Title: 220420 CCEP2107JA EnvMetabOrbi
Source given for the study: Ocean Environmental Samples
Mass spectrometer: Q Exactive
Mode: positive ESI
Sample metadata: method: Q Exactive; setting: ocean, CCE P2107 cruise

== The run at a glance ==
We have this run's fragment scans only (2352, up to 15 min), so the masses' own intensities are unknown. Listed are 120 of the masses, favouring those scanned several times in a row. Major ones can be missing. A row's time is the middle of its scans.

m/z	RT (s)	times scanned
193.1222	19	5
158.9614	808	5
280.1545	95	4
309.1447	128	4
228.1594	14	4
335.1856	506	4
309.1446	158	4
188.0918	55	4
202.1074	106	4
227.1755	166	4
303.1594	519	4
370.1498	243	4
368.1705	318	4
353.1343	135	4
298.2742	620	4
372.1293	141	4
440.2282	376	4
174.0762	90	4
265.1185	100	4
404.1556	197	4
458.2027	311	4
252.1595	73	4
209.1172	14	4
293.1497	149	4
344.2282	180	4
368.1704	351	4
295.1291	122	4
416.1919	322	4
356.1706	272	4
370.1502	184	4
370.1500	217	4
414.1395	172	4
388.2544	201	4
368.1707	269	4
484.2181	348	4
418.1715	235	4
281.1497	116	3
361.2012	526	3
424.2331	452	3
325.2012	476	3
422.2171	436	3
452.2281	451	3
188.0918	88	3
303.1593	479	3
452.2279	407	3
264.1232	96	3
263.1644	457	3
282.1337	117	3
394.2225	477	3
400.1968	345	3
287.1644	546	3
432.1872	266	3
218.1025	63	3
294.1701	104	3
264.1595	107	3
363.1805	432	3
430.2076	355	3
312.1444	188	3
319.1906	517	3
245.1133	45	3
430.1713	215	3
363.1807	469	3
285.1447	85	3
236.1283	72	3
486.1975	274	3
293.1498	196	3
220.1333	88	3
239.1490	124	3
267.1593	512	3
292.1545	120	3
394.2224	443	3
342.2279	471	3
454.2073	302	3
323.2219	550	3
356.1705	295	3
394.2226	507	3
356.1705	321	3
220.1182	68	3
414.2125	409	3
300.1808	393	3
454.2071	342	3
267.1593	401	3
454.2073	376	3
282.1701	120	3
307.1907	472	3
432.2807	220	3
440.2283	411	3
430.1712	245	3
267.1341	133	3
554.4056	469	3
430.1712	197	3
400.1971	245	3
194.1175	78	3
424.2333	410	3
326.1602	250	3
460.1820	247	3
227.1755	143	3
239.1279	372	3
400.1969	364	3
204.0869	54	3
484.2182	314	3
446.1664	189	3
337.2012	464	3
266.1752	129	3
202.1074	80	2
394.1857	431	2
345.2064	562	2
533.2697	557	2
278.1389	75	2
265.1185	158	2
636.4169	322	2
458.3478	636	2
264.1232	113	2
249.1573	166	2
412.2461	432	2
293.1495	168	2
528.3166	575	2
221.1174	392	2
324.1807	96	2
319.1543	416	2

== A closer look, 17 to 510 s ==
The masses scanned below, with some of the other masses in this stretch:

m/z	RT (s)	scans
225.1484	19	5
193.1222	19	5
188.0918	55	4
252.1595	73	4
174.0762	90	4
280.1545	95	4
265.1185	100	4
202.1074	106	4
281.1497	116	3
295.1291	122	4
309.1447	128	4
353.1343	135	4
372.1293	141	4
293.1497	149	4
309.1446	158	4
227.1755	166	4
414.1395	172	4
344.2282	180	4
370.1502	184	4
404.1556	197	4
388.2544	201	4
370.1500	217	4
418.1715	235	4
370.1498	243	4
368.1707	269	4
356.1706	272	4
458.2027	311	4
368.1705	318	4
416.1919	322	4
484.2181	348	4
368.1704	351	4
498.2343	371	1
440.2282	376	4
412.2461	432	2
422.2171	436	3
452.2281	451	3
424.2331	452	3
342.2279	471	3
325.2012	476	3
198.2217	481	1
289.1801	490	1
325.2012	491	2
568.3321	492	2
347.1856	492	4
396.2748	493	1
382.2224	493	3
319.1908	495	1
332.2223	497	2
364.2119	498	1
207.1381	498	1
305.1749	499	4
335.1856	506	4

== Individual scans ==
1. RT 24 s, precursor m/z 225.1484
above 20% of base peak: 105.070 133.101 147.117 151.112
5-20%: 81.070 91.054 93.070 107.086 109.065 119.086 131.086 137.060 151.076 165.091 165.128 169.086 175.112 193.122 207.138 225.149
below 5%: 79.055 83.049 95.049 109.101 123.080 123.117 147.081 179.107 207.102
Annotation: Ion C13H21O3+, likely [M+H]+ of C13H20O3; structure open.
Fragment ions: 225.149: C13H21O3+ precursor; 207.138: C13H19O2+; 193.122: C12H17O2+; 179.107: C11H15O2+; 175.112: C12H15O+; 169.086: C9H13O3+; 165.128: C11H17O+; 165.091: C10H13O2+; 151.112: C10H15O+; 151.076: C9H11O2+; 147.117: C11H15+; 137.060: C8H9O2+; 131.086: C10H11+; 123.117: C9H15+; 123.080: C8H11O+; 119.086: C9H11+; 109.101: C8H13+; 109.065: C7H9O+; 107.086: C8H11+; 105.070: C8H9+; 95.049: C6H7O+; 93.070: C7H9+; 91.054: C7H7+; 81.070: C6H9+; 79.055: C6H7+
Possible structures for C13H20O3 [M+H]+ (probability): Methyl jasmonate, CCC=CCC1C(=O)CCC1CC(=O)OC, p=0.22; not listed, p=0.78

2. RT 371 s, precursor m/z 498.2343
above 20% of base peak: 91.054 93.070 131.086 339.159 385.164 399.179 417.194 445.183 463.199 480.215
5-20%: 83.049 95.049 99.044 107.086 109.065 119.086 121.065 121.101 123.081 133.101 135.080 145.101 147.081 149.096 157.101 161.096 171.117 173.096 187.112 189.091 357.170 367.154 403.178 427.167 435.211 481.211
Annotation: Ion C24H36NO10+, likely [M+NH4]+ of C24H32O10; structure open.
Fragment ions: 435.211: C19H33NO10+•; 385.164: C22H25O6+; 367.154: C22H23O5+; 357.170: C21H25O5+; 339.159: C21H23O4+; 189.091: C12H13O2+; 187.112: C13H15O+; 173.096: C12H13O+; 171.117: C13H15+; 161.096: C11H13O+; 157.101: C12H13+; 149.096: C10H13O+; 147.081: C10H11O+; 135.080: C9H11O+; 131.086: C10H11+; 123.081: C8H11O+; 121.065: C8H9O+; 119.086: C9H11+; 109.065: C7H9O+; 107.086: C8H11+; 99.044: C5H7O2+; 95.049: C6H7O+; 93.070: C7H9+; 91.054: C7H7+; 83.049: C5H7O+

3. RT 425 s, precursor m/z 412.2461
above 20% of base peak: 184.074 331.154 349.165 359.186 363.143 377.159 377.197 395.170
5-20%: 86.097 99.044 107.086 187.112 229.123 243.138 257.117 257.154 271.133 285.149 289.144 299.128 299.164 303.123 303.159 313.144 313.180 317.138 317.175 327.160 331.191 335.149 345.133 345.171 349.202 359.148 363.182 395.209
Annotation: Tentatively the lipid LPC 10:0 (C18H38NO7P, [M+H]+).

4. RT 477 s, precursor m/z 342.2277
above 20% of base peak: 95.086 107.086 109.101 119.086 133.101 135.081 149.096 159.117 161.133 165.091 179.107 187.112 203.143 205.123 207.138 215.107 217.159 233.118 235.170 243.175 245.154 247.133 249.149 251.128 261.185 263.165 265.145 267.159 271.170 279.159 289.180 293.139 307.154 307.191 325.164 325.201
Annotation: Ion C18H32NO5+, likely [M+NH4]+ of C18H28O5; structure open.
Fragment ions: 325.201: C18H29O5+; 307.191: C18H27O4+; 289.180: C18H25O3+; 279.159: C16H23O4+; 271.170: C18H23O2+; 267.159: C15H23O4+; 265.145: C15H21O4+; 263.165: C16H23O3+; 261.185: C17H25O2+; 249.149: C15H21O3+; 247.133: C15H19O3+; 245.154: C16H21O2+; 243.175: C17H23O+; 235.170: C15H23O2+; 217.159: C15H21O+; 207.138: C13H19O2+; 187.112: C13H15O+; 179.107: C11H15O2+; 165.091: C10H13O2+; 161.133: C12H17+; 159.117: C12H15+; 149.096: C10H13O+; 135.081: C9H11O+; 119.086: C9H11+; 109.101: C8H13+; 107.086: C8H11+; 95.086: C7H11+

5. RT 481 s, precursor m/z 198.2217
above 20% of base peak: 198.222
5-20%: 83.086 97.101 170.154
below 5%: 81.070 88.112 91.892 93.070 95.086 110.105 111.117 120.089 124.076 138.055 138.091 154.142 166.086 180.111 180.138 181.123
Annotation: Ion C13H28N+, likely [M+H]+ of C13H27N; structure open.

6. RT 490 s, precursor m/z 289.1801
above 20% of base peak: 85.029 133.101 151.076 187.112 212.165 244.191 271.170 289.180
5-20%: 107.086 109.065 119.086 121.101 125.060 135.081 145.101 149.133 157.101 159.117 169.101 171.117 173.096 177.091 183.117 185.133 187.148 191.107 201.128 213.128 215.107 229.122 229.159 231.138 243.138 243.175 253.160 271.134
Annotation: The ion is C18H25O3+.
Fragment ions: 289.180: C18H25O3+ precursor; 271.170: C18H23O2+; 253.160: C18H21O+; 243.175: C17H23O+; 243.138: C16H19O2+; 231.138: C15H19O2+; 229.159: C16H21O+; 229.122: C15H17O2+; 215.107: C14H15O2+; 213.128: C15H17O+; 201.128: C14H17O+; 191.107: C12H15O2+; 187.148: C14H19+; 187.112: C13H15O+; 185.133: C14H17+; 183.117: C14H15+; 177.091: C11H13O2+; 173.096: C12H13O+; 171.117: C13H15+; 169.101: C13H13+; 159.117: C12H15+; 157.101: C12H13+; 151.076: C9H11O2+; 149.133: C11H17+; 135.081: C9H11O+; 125.060: C7H9O2+; 119.086: C9H11+; 109.065: C7H9O+; 107.086: C8H11+; 85.029: C4H5O2+

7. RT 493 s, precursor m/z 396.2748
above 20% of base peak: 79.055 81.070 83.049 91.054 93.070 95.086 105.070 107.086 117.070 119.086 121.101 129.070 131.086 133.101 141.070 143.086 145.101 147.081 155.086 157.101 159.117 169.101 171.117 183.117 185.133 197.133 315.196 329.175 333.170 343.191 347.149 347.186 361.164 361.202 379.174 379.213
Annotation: Ion C22H38NO5+, likely [M+NH4]+ of C22H34O5; structure open.
Fragment ions: 315.196: C20H27O3+; 197.133: C15H17+; 185.133: C14H17+; 183.117: C14H15+; 171.117: C13H15+; 169.101: C13H13+; 159.117: C12H15+; 157.101: C12H13+; 155.086: C12H11+; 147.081: C10H11O+; 143.086: C11H11+; 141.070: C11H9+; 131.086: C10H11+; 129.070: C10H9+; 119.086: C9H11+; 117.070: C9H9+; 107.086: C8H11+; 105.070: C8H9+; 95.086: C7H11+; 93.070: C7H9+; 91.054: C7H7+; 83.049: C5H7O+; 81.070: C6H9+; 79.055: C6H7+

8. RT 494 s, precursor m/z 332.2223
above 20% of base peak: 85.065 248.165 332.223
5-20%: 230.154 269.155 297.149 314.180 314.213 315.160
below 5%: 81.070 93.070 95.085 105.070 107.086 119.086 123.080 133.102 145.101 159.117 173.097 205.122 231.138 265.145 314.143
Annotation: The ion is C20H30NO3+.
Fragment ions: 332.223: C20H30NO3+ precursor; 248.165: C15H22NO2+; 230.154: C15H20NO+; 205.122: C13H17O2+; 107.086: C8H11+; 85.065: C5H9O+

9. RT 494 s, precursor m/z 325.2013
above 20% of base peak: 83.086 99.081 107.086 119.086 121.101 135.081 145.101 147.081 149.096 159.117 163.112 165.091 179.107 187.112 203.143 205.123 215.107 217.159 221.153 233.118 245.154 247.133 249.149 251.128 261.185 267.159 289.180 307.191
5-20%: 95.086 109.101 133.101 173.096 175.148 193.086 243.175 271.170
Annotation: The ion is C18H29O5+.
Fragment ions: 307.191: C18H27O4+; 289.180: C18H25O3+; 271.170: C18H23O2+; 267.159: C15H23O4+; 261.185: C17H25O2+; 251.128: C14H19O4+; 249.149: C15H21O3+; 247.133: C15H19O3+; 245.154: C16H21O2+; 243.175: C17H23O+; 221.153: C14H21O2+; 217.159: C15H21O+; 205.123: C13H17O2+; 203.143: C14H19O+; 193.086: C11H13O3+; 179.107: C11H15O2+; 175.148: C13H19+; 173.096: C12H13O+; 165.091: C10H13O2+; 163.112: C11H15O+; 159.117: C12H15+; 149.096: C10H13O+; 147.081: C10H11O+; 135.081: C9H11O+; 119.086: C9H11+; 109.101: C8H13+; 107.086: C8H11+; 99.081: C6H11O+; 95.086: C7H11+; 83.086: C6H11+

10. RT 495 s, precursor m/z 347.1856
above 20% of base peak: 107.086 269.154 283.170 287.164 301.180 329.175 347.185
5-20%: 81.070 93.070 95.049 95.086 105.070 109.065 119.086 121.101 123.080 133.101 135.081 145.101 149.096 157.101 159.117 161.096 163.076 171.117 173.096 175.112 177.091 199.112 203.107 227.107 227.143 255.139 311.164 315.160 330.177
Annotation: The ion is C20H27O5+.
Fragment ions: 347.185: C20H27O5+ precursor; 329.175: C20H25O4+; 315.160: C19H23O4+; 311.164: C20H23O3+; 301.180: C19H25O3+; 287.164: C18H23O3+; 283.170: C19H23O2+; 269.154: C18H21O2+; 255.139: C17H19O2+; 227.143: C16H19O+; 227.107: C15H15O2+; 203.107: C13H15O2+; 199.112: C14H15O+; 177.091: C11H13O2+; 175.112: C12H15O+; 173.096: C12H13O+; 171.117: C13H15+; 163.076: C10H11O2+; 161.096: C11H13O+; 159.117: C12H15+; 157.101: C12H13+; 149.096: C10H13O+; 135.081: C9H11O+; 123.080: C8H11O+; 119.086: C9H11+; 109.065: C7H9O+; 107.086: C8H11+; 105.070: C8H9+; 95.086: C7H11+; 95.049: C6H7O+; 93.070: C7H9+; 81.070: C6H9+

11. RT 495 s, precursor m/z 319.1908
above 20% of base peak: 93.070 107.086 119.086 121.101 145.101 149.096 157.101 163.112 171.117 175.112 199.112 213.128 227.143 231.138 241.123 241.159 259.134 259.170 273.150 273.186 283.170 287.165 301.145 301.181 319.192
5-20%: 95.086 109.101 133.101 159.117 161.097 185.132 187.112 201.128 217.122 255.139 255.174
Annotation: The ion is C19H27O4+.
Fragment ions: 319.192: C19H27O4+ precursor; 301.181: C19H25O3+; 287.165: C18H23O3+; 283.170: C19H23O2+; 273.186: C18H25O2+; 273.150: C17H21O3+; 259.170: C17H23O2+; 255.174: C18H23O+; 255.139: C17H19O2+; 241.159: C17H21O+; 241.123: C16H17O2+; 231.138: C15H19O2+; 227.143: C16H19O+; 217.122: C14H17O2+; 213.128: C15H17O+; 201.128: C14H17O+; 199.112: C14H15O+; 187.112: C13H15O+; 185.132: C14H17+; 175.112: C12H15O+; 171.117: C13H15+; 163.112: C11H15O+; 161.097: C11H13O+; 159.117: C12H15+; 157.101: C12H13+; 149.096: C10H13O+; 119.086: C9H11+; 109.101: C8H13+; 107.086: C8H11+; 95.086: C7H11+; 93.070: C7H9+

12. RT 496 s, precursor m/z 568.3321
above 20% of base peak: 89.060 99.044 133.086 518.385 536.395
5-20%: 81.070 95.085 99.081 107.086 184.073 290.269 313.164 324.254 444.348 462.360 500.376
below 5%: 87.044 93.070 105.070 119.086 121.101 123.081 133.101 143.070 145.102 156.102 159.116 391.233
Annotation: Tentative composition C26H50NO12+. This scan alone may not settle the call.
Fragment ions: 324.254: C19H34NO3+; 290.269: C16H36NO3+; 156.102: C8H14NO2+; 107.086: C8H11+; 99.081: C6H11O+; 99.044: C5H7O2+; 95.085: C7H11+; 93.070: C7H9+; 89.060: C4H9O2+; 81.070: C6H9+

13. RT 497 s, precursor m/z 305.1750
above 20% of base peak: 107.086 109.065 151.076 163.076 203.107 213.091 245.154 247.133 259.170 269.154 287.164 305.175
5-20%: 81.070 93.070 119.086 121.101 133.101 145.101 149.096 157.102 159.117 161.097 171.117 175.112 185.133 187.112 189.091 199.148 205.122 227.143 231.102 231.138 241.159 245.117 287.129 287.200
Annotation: Tentative composition C18H25O4+.
Fragment ions: 305.175: C18H25O4+ precursor; 287.164: C18H23O3+; 269.154: C18H21O2+; 259.170: C17H23O2+; 247.133: C15H19O3+; 245.154: C16H21O2+; 245.117: C15H17O3+; 241.159: C17H21O+; 231.138: C15H19O2+; 231.102: C14H15O3+; 227.143: C16H19O+; 205.122: C13H17O2+; 203.107: C13H15O2+; 199.148: C15H19+; 189.091: C12H13O2+; 187.112: C13H15O+; 185.133: C14H17+; 175.112: C12H15O+; 171.117: C13H15+; 163.076: C10H11O2+; 161.097: C11H13O+; 159.117: C12H15+; 157.102: C12H13+; 151.076: C9H11O2+; 149.096: C10H13O+; 119.086: C9H11+; 109.065: C7H9O+; 107.086: C8H11+; 93.070: C7H9+; 81.070: C6H9+

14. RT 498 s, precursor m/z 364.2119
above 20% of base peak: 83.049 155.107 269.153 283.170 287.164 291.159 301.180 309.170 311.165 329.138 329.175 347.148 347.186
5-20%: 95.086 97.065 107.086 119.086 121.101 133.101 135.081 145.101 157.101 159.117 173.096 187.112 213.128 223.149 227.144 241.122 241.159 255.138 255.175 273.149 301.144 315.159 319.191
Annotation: Ion C20H30NO5+, likely [M+NH4]+ of C20H26O5; structure open.
Fragment ions: 347.186: C20H27O5+; 329.175: C20H25O4+; 319.191: C19H27O4+; 315.159: C19H23O4+; 311.165: C20H23O3+; 309.170: C17H25O5+; 301.180: C19H25O3+; 301.144: C18H21O4+; 291.159: C17H23O4+; 287.164: C18H23O3+; 283.170: C19H23O2+; 273.149: C17H21O3+; 269.153: C18H21O2+; 255.175: C18H23O+; 255.138: C17H19O2+; 241.159: C17H21O+; 227.144: C16H19O+; 213.128: C15H17O+; 187.112: C13H15O+; 173.096: C12H13O+; 159.117: C12H15+; 157.101: C12H13+; 155.107: C9H15O2+; 135.081: C9H11O+; 119.086: C9H11+; 107.086: C8H11+; 97.065: C6H9O+; 95.086: C7H11+; 83.049: C5H7O+

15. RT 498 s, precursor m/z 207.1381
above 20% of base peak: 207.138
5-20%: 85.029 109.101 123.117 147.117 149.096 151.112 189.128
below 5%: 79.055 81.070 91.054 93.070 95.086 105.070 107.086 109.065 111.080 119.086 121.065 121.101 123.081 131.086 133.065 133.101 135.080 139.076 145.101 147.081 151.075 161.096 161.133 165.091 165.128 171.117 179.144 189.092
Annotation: The ion is C13H19O2+.
Fragment ions: 207.138: C13H19O2+ precursor; 189.128: C13H17O+; 179.144: C12H19O+; 171.117: C13H15+; 165.128: C11H17O+; 165.091: C10H13O2+; 161.133: C12H17+; 161.096: C11H13O+; 151.112: C10H15O+; 151.075: C9H11O2+; 149.096: C10H13O+; 147.117: C11H15+; 147.081: C10H11O+; 139.076: C8H11O2+; 135.080: C9H11O+; 133.065: C9H9O+; 131.086: C10H11+; 123.117: C9H15+; 123.081: C8H11O+; 121.065: C8H9O+; 119.086: C9H11+; 111.080: C7H11O+; 109.101: C8H13+; 109.065: C7H9O+; 107.086: C8H11+; 105.070: C8H9+; 95.086: C7H11+; 93.070: C7H9+; 91.054: C7H7+; 85.029: C4H5O2+; 81.070: C6H9+; 79.055: C6H7+
Possible structures for C13H18O2 [M+H]+ (probability): CC1=C(C(=O)C=CCO)C(C)(C)CC=C1, p=0.08; CC(=O)C=C(O)C1=C(C)C=CCC1(C)C, p=0.08; not listed, p=0.84

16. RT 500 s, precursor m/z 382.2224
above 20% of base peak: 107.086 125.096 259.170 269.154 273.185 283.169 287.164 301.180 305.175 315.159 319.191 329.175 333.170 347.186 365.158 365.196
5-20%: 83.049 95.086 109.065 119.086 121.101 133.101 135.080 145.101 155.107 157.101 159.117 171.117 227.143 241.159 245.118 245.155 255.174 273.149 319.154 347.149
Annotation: Ion C20H32NO6+, likely [M+NH4]+ of C20H28O6; structure open.
Fragment ions: 365.196: C20H29O6+; 347.186: C20H27O5+; 333.170: C19H25O5+; 329.175: C20H25O4+; 319.191: C19H27O4+; 319.154: C18H23O5+; 315.159: C19H23O4+; 305.175: C18H25O4+; 301.180: C19H25O3+; 287.164: C18H23O3+; 283.169: C19H23O2+; 273.185: C18H25O2+; 273.149: C17H21O3+; 269.154: C18H21O2+; 259.170: C17H23O2+; 255.174: C18H23O+; 245.155: C16H21O2+; 241.159: C17H21O+; 171.117: C13H15+; 159.117: C12H15+; 157.101: C12H13+; 155.107: C9H15O2+; 135.080: C9H11O+; 125.096: C8H13O+; 119.086: C9H11+; 109.065: C7H9O+; 107.086: C8H11+; 95.086: C7H11+; 83.049: C5H7O+

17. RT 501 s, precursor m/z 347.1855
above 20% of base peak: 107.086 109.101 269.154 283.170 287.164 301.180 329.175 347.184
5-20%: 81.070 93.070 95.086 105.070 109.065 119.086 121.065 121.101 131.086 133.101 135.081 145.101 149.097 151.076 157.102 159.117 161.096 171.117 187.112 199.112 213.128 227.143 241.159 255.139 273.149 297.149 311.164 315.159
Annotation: The ion is C20H27O5+.
Fragment ions: 347.184: C20H27O5+ precursor; 329.175: C20H25O4+; 315.159: C19H23O4+; 311.164: C20H23O3+; 301.180: C19H25O3+; 297.149: C19H21O3+; 287.164: C18H23O3+; 283.170: C19H23O2+; 273.149: C17H21O3+; 269.154: C18H21O2+; 255.139: C17H19O2+; 241.159: C17H21O+; 227.143: C16H19O+; 213.128: C15H17O+; 199.112: C14H15O+; 187.112: C13H15O+; 171.117: C13H15+; 161.096: C11H13O+; 159.117: C12H15+; 157.102: C12H13+; 151.076: C9H11O2+; 149.097: C10H13O+; 135.081: C9H11O+; 131.086: C10H11+; 121.065: C8H9O+; 119.086: C9H11+; 109.101: C8H13+; 109.065: C7H9O+; 107.086: C8H11+; 105.070: C8H9+; 95.086: C7H11+; 93.070: C7H9+; 81.070: C6H9+

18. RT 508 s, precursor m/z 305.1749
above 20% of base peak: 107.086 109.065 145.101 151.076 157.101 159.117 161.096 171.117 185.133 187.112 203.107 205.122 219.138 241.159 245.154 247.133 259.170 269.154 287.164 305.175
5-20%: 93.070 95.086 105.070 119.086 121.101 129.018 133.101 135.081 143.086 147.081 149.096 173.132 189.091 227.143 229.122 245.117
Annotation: Level 3: related to the [M+H-2H2O]+ ion of Dihydroartemisinin, CC1CCC2C(C)C(O)OC3OC4(C)CCC1C32OO4, with +C3H4O (+56.0262 Da). Ion formula C18H25O4+. The link is tentative.
Fragment ions: 305.175: C18H25O4+ precursor; 287.164: C18H23O3+; 269.154: C18H21O2+; 259.170: C17H23O2+; 247.133: C15H19O3+; 245.154: C16H21O2+; 241.159: C17H21O+; 229.122: C15H17O2+; 227.143: C16H19O+; 219.138: C14H19O2+; 205.122: C13H17O2+; 203.107: C13H15O2+; 189.091: C12H13O2+; 187.112: C13H15O+; 185.133: C14H17+; 171.117: C13H15+; 161.096: C11H13O+; 157.101: C12H13+; 151.076: C9H11O2+; 149.096: C10H13O+; 147.081: C10H11O+; 143.086: C11H11+; 135.081: C9H11O+; 119.086: C9H11+; 109.065: C7H9O+; 107.086: C8H11+; 105.070: C8H9+; 95.086: C7H11+; 93.070: C7H9+

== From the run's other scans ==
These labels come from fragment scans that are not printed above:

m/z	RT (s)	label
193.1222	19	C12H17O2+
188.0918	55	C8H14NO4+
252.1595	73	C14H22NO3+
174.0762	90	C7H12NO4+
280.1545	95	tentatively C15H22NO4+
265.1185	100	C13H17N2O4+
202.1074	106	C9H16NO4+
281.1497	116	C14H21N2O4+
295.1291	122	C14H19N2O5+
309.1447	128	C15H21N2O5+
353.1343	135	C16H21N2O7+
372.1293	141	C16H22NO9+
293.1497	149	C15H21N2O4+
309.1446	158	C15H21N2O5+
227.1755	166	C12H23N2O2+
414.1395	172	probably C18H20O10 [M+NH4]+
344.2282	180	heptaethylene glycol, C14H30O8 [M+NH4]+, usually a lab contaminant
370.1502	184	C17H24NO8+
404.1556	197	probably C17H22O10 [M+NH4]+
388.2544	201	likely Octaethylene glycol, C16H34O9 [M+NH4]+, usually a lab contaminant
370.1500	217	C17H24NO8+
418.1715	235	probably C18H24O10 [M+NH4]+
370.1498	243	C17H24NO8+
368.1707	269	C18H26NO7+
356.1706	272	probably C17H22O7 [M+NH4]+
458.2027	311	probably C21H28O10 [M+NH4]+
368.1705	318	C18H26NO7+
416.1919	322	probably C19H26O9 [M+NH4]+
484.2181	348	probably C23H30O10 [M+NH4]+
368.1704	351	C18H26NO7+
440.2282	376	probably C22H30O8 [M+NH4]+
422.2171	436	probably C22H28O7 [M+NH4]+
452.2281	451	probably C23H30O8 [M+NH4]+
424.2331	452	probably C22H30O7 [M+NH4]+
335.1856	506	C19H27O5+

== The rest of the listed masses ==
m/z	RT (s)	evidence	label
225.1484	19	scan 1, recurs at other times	probably C13H20O3 [M+H]+ (perhaps background, or a peak's tail)
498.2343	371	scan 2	probably C24H32O10 [M+NH4]+
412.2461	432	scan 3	tentatively LPC 10:0, C18H38NO7P [M+H]+
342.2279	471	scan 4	probably C18H28O5 [M+NH4]+
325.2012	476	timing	probably [M+H]+ of the molecule that gives 342.2279 (C18H28O5)
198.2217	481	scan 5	probably C13H27N [M+H]+
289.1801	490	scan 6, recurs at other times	C18H25O3+ (perhaps background, or a peak's tail)
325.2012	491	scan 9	C18H29O5+
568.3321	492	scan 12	tentatively C26H50NO12+
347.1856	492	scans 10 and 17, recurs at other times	C20H27O5+ (perhaps background, or a peak's tail)
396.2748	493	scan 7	probably C22H34O5 [M+NH4]+
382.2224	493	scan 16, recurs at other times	probably C20H28O6 [M+NH4]+ (perhaps background, or a peak's tail)
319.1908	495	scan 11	C19H27O4+
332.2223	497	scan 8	C20H30NO3+
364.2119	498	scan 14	probably C20H26O5 [M+NH4]+
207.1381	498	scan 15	C13H19O2+
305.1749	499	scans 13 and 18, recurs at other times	tentatively C18H25O4+ (perhaps background, or a peak's tail)

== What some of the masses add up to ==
- At 471 s, 2 masses probably come from one molecule, C18H28O5: 342.2279 [M+NH4]+ and 325.2012 [M+H]+.